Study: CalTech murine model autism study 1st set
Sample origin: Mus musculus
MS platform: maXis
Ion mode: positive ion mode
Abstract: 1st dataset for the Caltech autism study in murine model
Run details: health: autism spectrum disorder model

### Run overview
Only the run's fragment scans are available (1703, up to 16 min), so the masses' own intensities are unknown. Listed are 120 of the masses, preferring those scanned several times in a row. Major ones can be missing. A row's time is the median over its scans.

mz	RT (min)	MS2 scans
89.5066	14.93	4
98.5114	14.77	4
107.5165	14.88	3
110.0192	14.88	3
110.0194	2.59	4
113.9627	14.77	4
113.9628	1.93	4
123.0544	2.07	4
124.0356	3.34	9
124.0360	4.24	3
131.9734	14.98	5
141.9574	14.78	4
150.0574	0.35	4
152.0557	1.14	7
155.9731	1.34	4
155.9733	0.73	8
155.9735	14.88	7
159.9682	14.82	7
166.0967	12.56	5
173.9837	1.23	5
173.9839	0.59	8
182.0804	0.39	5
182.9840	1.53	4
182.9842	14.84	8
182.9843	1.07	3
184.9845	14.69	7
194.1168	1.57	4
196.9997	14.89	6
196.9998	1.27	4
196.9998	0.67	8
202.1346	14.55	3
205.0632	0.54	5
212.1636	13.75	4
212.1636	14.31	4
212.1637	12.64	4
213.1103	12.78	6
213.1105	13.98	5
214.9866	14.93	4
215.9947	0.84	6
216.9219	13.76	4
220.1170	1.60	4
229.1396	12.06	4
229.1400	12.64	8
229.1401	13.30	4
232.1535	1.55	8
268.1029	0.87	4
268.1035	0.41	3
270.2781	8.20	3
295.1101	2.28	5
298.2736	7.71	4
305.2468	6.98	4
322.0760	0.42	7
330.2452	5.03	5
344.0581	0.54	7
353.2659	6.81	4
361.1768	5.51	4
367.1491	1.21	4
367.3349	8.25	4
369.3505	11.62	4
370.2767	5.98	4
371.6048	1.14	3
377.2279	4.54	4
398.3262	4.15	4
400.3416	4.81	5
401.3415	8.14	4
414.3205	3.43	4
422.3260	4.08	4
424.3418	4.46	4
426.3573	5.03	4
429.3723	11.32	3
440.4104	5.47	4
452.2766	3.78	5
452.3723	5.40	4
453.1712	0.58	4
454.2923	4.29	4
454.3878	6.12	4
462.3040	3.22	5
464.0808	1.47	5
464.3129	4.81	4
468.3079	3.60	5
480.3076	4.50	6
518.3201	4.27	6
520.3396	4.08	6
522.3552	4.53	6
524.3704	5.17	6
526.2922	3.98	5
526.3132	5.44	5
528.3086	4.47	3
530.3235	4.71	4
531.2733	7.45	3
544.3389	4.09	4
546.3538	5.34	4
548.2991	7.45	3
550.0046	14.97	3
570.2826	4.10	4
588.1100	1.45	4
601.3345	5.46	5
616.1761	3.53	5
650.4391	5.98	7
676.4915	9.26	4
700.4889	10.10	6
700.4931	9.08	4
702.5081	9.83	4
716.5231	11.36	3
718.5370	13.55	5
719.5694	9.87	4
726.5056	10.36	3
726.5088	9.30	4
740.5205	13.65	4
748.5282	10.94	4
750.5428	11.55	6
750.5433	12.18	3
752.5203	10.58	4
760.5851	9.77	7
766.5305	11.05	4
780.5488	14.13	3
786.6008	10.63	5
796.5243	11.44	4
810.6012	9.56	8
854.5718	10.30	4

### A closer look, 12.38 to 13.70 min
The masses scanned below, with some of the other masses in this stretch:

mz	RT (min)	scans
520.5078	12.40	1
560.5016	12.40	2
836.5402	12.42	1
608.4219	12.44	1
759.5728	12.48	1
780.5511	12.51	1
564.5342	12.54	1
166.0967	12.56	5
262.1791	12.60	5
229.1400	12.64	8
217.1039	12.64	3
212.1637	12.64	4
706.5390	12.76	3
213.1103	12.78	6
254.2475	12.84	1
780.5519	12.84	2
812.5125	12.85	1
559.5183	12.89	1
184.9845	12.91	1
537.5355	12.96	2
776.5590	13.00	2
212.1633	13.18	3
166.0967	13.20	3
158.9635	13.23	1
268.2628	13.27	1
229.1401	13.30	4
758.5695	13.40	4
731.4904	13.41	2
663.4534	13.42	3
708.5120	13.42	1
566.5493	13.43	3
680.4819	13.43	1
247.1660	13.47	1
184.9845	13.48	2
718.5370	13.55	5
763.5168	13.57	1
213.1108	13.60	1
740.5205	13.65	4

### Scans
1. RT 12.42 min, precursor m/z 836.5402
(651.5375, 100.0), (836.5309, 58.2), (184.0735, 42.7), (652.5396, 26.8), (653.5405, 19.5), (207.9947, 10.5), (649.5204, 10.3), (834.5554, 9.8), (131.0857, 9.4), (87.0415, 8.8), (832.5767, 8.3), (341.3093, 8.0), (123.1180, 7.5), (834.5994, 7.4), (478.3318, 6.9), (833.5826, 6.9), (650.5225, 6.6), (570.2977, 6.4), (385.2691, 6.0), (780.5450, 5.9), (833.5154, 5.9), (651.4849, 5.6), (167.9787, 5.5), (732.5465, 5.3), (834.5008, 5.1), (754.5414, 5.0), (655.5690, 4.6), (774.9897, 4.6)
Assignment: Fragments are those of a phosphatidylserine. Mass fits PS 40:6, C46H78NO10P, as [M+H]+. Sum composition; the individual chains are not resolved.
Assigned peaks:
131.0857: C10H11+
385.2691: C18H42O6P+
478.3318: C31H44NO3+
650.5225: C39H73NO4P+
651.4849: C42H68O3P+
836.5309: C46H79NO10P+ precursor

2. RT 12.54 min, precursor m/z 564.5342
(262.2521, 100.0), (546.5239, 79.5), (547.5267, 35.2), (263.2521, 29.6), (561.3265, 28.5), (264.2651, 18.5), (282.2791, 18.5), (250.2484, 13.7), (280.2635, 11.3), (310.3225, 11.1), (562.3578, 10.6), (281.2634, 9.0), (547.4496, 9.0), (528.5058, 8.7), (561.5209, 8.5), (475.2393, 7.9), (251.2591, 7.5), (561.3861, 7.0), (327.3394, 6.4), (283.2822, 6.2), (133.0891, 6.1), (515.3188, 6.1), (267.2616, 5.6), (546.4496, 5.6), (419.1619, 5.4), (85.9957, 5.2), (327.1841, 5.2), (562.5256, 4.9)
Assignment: C36H70NO3+; most likely C36H69NO3 as [M+H]+. No structure assigned. A better scan would help confirm this. (p = 0.89).
Assigned peaks:
262.2521: C18H32N+
280.2635: C18H34NO+
282.2791: C18H36NO+
546.5239: C36H68NO2+ loss of H2O

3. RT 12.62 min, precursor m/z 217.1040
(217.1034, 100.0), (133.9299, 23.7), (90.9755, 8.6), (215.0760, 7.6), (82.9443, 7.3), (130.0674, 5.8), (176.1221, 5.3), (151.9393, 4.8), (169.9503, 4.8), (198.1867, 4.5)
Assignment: Reads as inorganic or metal-containing ion. A better scan would help confirm this. (p = 0.78)

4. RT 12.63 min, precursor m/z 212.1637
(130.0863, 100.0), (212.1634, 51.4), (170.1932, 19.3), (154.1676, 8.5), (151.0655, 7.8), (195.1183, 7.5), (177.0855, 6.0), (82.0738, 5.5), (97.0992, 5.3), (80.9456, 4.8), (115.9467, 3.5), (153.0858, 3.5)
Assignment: C12H22NO2+; most likely C12H21NO2 as [M+H]+. No structure assigned. A better scan would help confirm this. (p = 0.86).
Assigned peaks:
130.0863: C6H12NO2+ loss of C6H10
212.1634: C12H22NO2+ precursor

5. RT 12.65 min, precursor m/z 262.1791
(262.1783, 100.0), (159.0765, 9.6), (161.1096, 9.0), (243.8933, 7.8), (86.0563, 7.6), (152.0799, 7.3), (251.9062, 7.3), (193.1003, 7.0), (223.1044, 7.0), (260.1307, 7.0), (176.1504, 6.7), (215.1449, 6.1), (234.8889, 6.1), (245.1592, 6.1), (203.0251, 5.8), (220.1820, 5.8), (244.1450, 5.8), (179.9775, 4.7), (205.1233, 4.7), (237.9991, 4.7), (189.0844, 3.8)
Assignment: Tentative composition C16H24NO2+. A better scan would help confirm this.

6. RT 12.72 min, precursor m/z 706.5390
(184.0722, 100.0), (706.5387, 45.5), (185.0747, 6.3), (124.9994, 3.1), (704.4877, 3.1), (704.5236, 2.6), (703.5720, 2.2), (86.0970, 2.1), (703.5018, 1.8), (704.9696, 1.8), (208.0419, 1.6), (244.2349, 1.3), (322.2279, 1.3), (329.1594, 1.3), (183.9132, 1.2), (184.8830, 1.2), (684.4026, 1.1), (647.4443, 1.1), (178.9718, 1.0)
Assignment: [M+H]+ of PC 30:0, C38H76NO8P (rule-based lipid annotation).
Assigned peaks:
184.0722: C5H15NO4P+
706.5387: C38H77NO8P+ precursor

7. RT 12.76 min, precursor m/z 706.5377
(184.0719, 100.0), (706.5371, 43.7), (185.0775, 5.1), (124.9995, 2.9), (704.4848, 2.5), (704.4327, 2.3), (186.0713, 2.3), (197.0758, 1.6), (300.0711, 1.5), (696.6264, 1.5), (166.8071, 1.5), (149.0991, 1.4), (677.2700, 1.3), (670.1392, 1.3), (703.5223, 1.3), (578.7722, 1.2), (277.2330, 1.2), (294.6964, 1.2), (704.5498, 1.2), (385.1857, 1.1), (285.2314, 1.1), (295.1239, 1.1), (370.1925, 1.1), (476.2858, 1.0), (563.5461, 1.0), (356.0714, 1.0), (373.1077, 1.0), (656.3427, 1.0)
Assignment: [M+H]+ of PC 30:0, C38H76NO8P (rule-based lipid annotation).
Assigned peaks:
184.0719: C5H15NO4P+
706.5371: C38H77NO8P+ precursor

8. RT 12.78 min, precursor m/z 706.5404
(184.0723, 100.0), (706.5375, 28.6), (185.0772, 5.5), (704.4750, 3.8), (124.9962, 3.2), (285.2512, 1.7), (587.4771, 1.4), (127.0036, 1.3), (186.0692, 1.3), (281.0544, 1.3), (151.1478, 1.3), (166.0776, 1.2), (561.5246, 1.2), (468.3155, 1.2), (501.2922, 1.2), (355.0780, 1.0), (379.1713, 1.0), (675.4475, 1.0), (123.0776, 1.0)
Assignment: [M+H]+ of PC 30:0, C38H76NO8P (rule-based lipid annotation).
Assigned peaks:
184.0723: C5H15NO4P+
706.5375: C38H77NO8P+ precursor

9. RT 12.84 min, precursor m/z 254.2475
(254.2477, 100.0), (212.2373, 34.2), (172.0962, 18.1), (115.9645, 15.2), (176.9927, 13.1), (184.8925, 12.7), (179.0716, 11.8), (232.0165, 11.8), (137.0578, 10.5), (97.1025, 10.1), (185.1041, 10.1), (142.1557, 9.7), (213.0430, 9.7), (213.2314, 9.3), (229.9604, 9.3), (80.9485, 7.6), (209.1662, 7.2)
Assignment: Tentative composition C16H32NO+.

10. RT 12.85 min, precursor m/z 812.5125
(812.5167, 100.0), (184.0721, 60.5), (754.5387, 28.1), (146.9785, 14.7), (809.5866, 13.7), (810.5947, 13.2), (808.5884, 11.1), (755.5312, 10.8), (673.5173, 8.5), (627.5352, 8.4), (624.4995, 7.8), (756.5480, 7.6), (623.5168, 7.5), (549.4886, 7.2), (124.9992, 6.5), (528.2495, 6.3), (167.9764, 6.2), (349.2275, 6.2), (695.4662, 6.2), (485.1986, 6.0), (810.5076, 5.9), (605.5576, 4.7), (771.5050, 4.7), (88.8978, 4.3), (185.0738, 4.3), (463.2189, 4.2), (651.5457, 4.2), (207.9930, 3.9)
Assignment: Tentative composition C45H76NNaO8P+. This ion alone may not settle the call.

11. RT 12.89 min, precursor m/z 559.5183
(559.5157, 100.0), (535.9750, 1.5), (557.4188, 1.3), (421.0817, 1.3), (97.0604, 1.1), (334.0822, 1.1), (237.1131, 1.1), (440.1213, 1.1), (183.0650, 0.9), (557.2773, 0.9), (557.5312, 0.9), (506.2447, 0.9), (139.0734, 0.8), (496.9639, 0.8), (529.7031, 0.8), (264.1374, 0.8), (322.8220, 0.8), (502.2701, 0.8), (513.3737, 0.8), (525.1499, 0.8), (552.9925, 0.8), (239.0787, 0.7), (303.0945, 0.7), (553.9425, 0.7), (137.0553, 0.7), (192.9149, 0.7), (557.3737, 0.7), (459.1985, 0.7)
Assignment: The ion is C34H68N2NaO2+. This ion alone may not settle the call.

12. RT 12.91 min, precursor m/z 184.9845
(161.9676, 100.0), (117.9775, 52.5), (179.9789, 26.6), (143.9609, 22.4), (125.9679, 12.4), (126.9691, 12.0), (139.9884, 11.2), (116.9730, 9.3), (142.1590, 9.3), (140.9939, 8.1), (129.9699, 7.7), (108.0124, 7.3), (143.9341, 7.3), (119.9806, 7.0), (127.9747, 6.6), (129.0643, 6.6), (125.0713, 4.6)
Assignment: Reads as inorganic or metal-containing ion. (p = 0.80)

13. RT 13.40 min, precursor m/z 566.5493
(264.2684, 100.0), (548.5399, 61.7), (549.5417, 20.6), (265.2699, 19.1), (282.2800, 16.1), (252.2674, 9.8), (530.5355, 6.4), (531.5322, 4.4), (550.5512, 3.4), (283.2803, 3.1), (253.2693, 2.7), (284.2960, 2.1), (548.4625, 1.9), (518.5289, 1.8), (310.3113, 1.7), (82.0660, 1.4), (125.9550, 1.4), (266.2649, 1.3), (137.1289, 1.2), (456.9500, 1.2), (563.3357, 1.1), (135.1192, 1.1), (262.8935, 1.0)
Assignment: [M+H]+ of Cer 18:1;O2/18:0, C36H71NO3 (rule-based lipid annotation). Double-bond positions are not determined.
Assigned peaks:
252.2674: C17H34N+
264.2684: C18H34N+
548.5399: C36H70NO2+ loss of H2O

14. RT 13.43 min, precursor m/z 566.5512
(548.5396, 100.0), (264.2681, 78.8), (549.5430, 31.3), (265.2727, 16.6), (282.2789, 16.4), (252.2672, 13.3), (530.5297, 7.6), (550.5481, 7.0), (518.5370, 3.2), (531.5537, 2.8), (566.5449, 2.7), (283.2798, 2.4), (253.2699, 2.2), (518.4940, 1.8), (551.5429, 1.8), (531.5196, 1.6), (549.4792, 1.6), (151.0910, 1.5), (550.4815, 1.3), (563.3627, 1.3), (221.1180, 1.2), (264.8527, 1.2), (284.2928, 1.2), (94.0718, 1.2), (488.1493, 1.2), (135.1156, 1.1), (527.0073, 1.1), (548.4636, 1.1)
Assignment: Level 3: Cer 18:1;O2/18:0 | C36H71NO3 | [M+H]+. Double-bond positions are not determined.
Assigned peaks:
252.2672: C17H34N+
264.2681: C18H34N+
282.2789: C18H36NO+
530.5297: C36H68NO+ loss of 2 H2O
548.5396: C36H70NO2+ loss of H2O
566.5449: C36H72NO3+ precursor

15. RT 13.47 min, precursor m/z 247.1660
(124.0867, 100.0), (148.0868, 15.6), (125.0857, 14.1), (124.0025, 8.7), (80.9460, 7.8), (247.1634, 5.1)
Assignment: The ion is C12H19N6+. (p = 0.92).
Assigned peaks:
124.0867: C6H10N3+
148.0868: C8H10N3+ loss of C4H9N3
247.1634: C12H19N6+ precursor

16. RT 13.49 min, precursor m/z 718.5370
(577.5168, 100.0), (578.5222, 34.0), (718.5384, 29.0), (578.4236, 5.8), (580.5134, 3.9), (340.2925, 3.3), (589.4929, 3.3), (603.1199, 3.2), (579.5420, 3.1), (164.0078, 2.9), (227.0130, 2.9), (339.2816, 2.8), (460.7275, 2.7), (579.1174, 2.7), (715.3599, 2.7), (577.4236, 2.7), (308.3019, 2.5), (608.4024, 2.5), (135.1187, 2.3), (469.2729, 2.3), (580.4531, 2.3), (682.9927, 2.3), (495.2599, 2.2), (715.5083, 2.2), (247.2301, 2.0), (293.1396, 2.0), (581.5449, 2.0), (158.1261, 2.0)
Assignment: Lipid: PE 34:1 (C39H76NO8P, [M+H]+).
Assigned peaks:
577.5168: C37H69O4+
718.5384: C39H77NO8P+ precursor

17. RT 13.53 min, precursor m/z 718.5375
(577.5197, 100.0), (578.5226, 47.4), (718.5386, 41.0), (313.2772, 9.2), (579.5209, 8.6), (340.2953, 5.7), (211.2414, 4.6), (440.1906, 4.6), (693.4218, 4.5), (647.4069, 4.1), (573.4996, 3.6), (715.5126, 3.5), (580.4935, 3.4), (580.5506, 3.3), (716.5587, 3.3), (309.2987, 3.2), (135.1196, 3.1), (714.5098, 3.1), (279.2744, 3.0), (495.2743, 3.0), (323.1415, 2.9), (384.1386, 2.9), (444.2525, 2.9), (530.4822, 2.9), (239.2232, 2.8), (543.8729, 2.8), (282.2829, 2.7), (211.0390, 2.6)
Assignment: [M+H]+ of PE 34:1, C39H76NO8P (rule-based lipid annotation).
Assigned peaks:
211.2414: C15H31+
577.5197: C37H69O4+
718.5386: C39H77NO8P+ precursor

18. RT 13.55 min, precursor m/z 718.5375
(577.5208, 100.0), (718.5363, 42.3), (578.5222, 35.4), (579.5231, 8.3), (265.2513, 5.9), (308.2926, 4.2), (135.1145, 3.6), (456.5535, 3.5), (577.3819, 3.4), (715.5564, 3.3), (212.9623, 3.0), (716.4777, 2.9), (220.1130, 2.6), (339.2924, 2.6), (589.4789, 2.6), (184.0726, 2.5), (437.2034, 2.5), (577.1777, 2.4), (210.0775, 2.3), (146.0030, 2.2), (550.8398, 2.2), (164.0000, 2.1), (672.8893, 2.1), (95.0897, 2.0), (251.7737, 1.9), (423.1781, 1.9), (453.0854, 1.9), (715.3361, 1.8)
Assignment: Level 3: PE 34:1 | C39H76NO8P | [M+H]+.
Assigned peaks:
265.2513: C18H33O+
308.2926: C20H38NO+
718.5363: C39H77NO8P+ precursor

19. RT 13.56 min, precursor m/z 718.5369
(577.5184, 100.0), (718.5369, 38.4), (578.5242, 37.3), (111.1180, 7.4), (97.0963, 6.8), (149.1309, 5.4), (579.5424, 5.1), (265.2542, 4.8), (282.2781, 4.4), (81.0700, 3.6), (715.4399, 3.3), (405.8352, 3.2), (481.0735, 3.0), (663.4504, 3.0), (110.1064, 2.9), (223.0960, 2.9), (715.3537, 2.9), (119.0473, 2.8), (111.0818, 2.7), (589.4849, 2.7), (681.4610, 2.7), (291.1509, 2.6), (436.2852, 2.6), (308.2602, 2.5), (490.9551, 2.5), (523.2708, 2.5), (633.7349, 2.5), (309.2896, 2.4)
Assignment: phosphatidylethanolamine; PE 34:1; C39H76NO8P; [M+H]+.
Assigned peaks:
149.1309: C11H17+
282.2781: C18H36NO+
577.5184: C37H69O4+
718.5369: C39H77NO8P+ precursor

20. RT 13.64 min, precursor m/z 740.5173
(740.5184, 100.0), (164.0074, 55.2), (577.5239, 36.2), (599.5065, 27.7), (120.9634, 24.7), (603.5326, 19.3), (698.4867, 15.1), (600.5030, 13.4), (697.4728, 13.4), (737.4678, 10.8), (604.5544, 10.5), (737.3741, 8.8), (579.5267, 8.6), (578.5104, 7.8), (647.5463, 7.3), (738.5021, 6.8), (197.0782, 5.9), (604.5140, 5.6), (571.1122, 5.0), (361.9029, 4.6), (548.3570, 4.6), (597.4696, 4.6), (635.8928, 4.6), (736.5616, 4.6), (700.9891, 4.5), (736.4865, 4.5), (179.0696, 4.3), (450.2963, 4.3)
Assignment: Probably PE 34:1, C39H76NO8P, as [M+Na]+. (p = 0.74).
Assigned peaks:
164.0074: C2H8NNaO4P+
179.0696: C10H11O3+
197.0782: C8H14NaO4+
450.2963: C22H45NO6P+
600.5030: C33H72NNaO4P+
697.4728: C37H71NaO8P+ loss of C2H5N
740.5184: C39H76NNaO8P+ precursor

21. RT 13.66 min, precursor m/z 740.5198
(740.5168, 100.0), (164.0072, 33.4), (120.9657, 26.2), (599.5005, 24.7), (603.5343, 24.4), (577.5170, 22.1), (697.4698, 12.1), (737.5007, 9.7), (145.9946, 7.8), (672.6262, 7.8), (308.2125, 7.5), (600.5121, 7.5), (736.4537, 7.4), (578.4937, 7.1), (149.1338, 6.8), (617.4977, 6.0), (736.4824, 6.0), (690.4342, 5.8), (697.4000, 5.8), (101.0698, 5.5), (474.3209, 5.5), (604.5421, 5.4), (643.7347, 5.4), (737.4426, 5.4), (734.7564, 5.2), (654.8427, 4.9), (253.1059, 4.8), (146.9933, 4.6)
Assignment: [M+H]+ of PE 36:4, C41H74NO8P (rule-based lipid annotation).
Assigned peaks:
253.1059: C13H17O5+
474.3209: C28H44NO5+
577.5170: C37H69O4+
599.5005: C39H67O4+
600.5121: C35H71NO4P+
603.5343: C39H71O4+
740.5168: C41H75NO8P+ precursor

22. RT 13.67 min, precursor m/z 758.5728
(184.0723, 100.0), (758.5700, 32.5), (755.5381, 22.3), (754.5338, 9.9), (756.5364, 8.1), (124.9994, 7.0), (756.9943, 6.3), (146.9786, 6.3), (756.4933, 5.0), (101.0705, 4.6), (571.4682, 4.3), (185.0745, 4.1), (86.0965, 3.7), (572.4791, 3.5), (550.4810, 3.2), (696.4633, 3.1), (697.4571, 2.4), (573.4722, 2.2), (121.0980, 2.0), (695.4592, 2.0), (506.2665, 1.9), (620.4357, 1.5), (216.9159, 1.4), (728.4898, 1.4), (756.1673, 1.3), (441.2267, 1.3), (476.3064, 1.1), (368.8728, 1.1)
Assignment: C42H81NO8P+; most likely C42H80NO8P as [M+H]+. No structure assigned. (p = 0.94). Class: Glycerophospholipids.
Assigned peaks:
124.9994: C2H6O4P+
184.0723: C5H15NO4P+
758.5700: C42H81NO8P+ precursor

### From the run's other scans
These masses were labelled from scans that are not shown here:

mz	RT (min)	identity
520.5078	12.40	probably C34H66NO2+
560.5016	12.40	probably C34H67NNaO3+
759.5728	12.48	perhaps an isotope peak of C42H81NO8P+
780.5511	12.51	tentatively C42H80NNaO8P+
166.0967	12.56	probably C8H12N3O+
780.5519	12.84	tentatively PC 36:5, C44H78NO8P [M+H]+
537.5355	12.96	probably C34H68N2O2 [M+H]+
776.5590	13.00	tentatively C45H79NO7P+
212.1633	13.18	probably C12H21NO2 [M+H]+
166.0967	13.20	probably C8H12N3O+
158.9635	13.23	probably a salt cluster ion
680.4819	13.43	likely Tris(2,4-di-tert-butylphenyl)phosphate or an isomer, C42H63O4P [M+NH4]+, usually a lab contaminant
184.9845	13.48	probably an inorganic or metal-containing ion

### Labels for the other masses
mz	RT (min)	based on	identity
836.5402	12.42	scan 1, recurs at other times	PS 40:6, C46H78NO10P [M+H]+ (perhaps background, or a peak's tail)
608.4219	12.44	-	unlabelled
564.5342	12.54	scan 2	probably C36H69NO3 [M+H]+
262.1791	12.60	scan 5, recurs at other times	tentatively C16H24NO2+ (perhaps background, or a peak's tail)
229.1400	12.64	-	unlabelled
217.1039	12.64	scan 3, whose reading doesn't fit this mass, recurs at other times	unlabelled (perhaps background, or a peak's tail)
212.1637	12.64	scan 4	probably C12H21NO2 [M+H]+
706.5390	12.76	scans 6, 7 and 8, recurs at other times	PC 30:0, C38H76NO8P [M+H]+ (perhaps background, or a peak's tail)
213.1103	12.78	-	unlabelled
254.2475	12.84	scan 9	tentatively C16H32NO+
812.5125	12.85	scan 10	tentatively C45H76NNaO8P+
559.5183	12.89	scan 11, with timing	probably [M+Na]+ of the molecule that gives 537.5355 (C34H68N2O2)
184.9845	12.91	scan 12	probably an inorganic or metal-containing ion
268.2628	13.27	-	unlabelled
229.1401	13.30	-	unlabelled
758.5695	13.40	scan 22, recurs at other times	probably C42H80NO8P [M+H]+ (perhaps background, or a peak's tail)
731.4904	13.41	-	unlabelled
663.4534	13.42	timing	probably [M+H]+ of the molecule that gives 680.4819 (likely Tris(2,4-di-tert-butylphenyl)phosphate or an isomer), usually a lab contaminant
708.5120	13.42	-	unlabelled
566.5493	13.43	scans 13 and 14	Cer 18:1;O2/18:0, C36H71NO3 [M+H]+
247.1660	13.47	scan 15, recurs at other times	C12H19N6+ (perhaps background, or a peak's tail)
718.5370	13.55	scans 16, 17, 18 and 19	PE 34:1, C39H76NO8P [M+H]+
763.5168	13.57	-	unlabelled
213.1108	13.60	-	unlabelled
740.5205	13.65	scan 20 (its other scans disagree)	likely PE 34:1, C39H76NO8P [M+Na]+

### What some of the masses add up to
- At 12.96 min, 2 masses probably come from one molecule, C34H68N2O2: 537.5355 [M+H]+ and 559.5183 [M+Na]+.
- At 13.43 min, 2 masses probably come from one molecule, likely Tris(2,4-di-tert-butylphenyl)phosphate or an isomer (C42H63O4P), usually a lab contaminant: 680.4819 [M+NH4]+ and 663.4534 [M+H]+.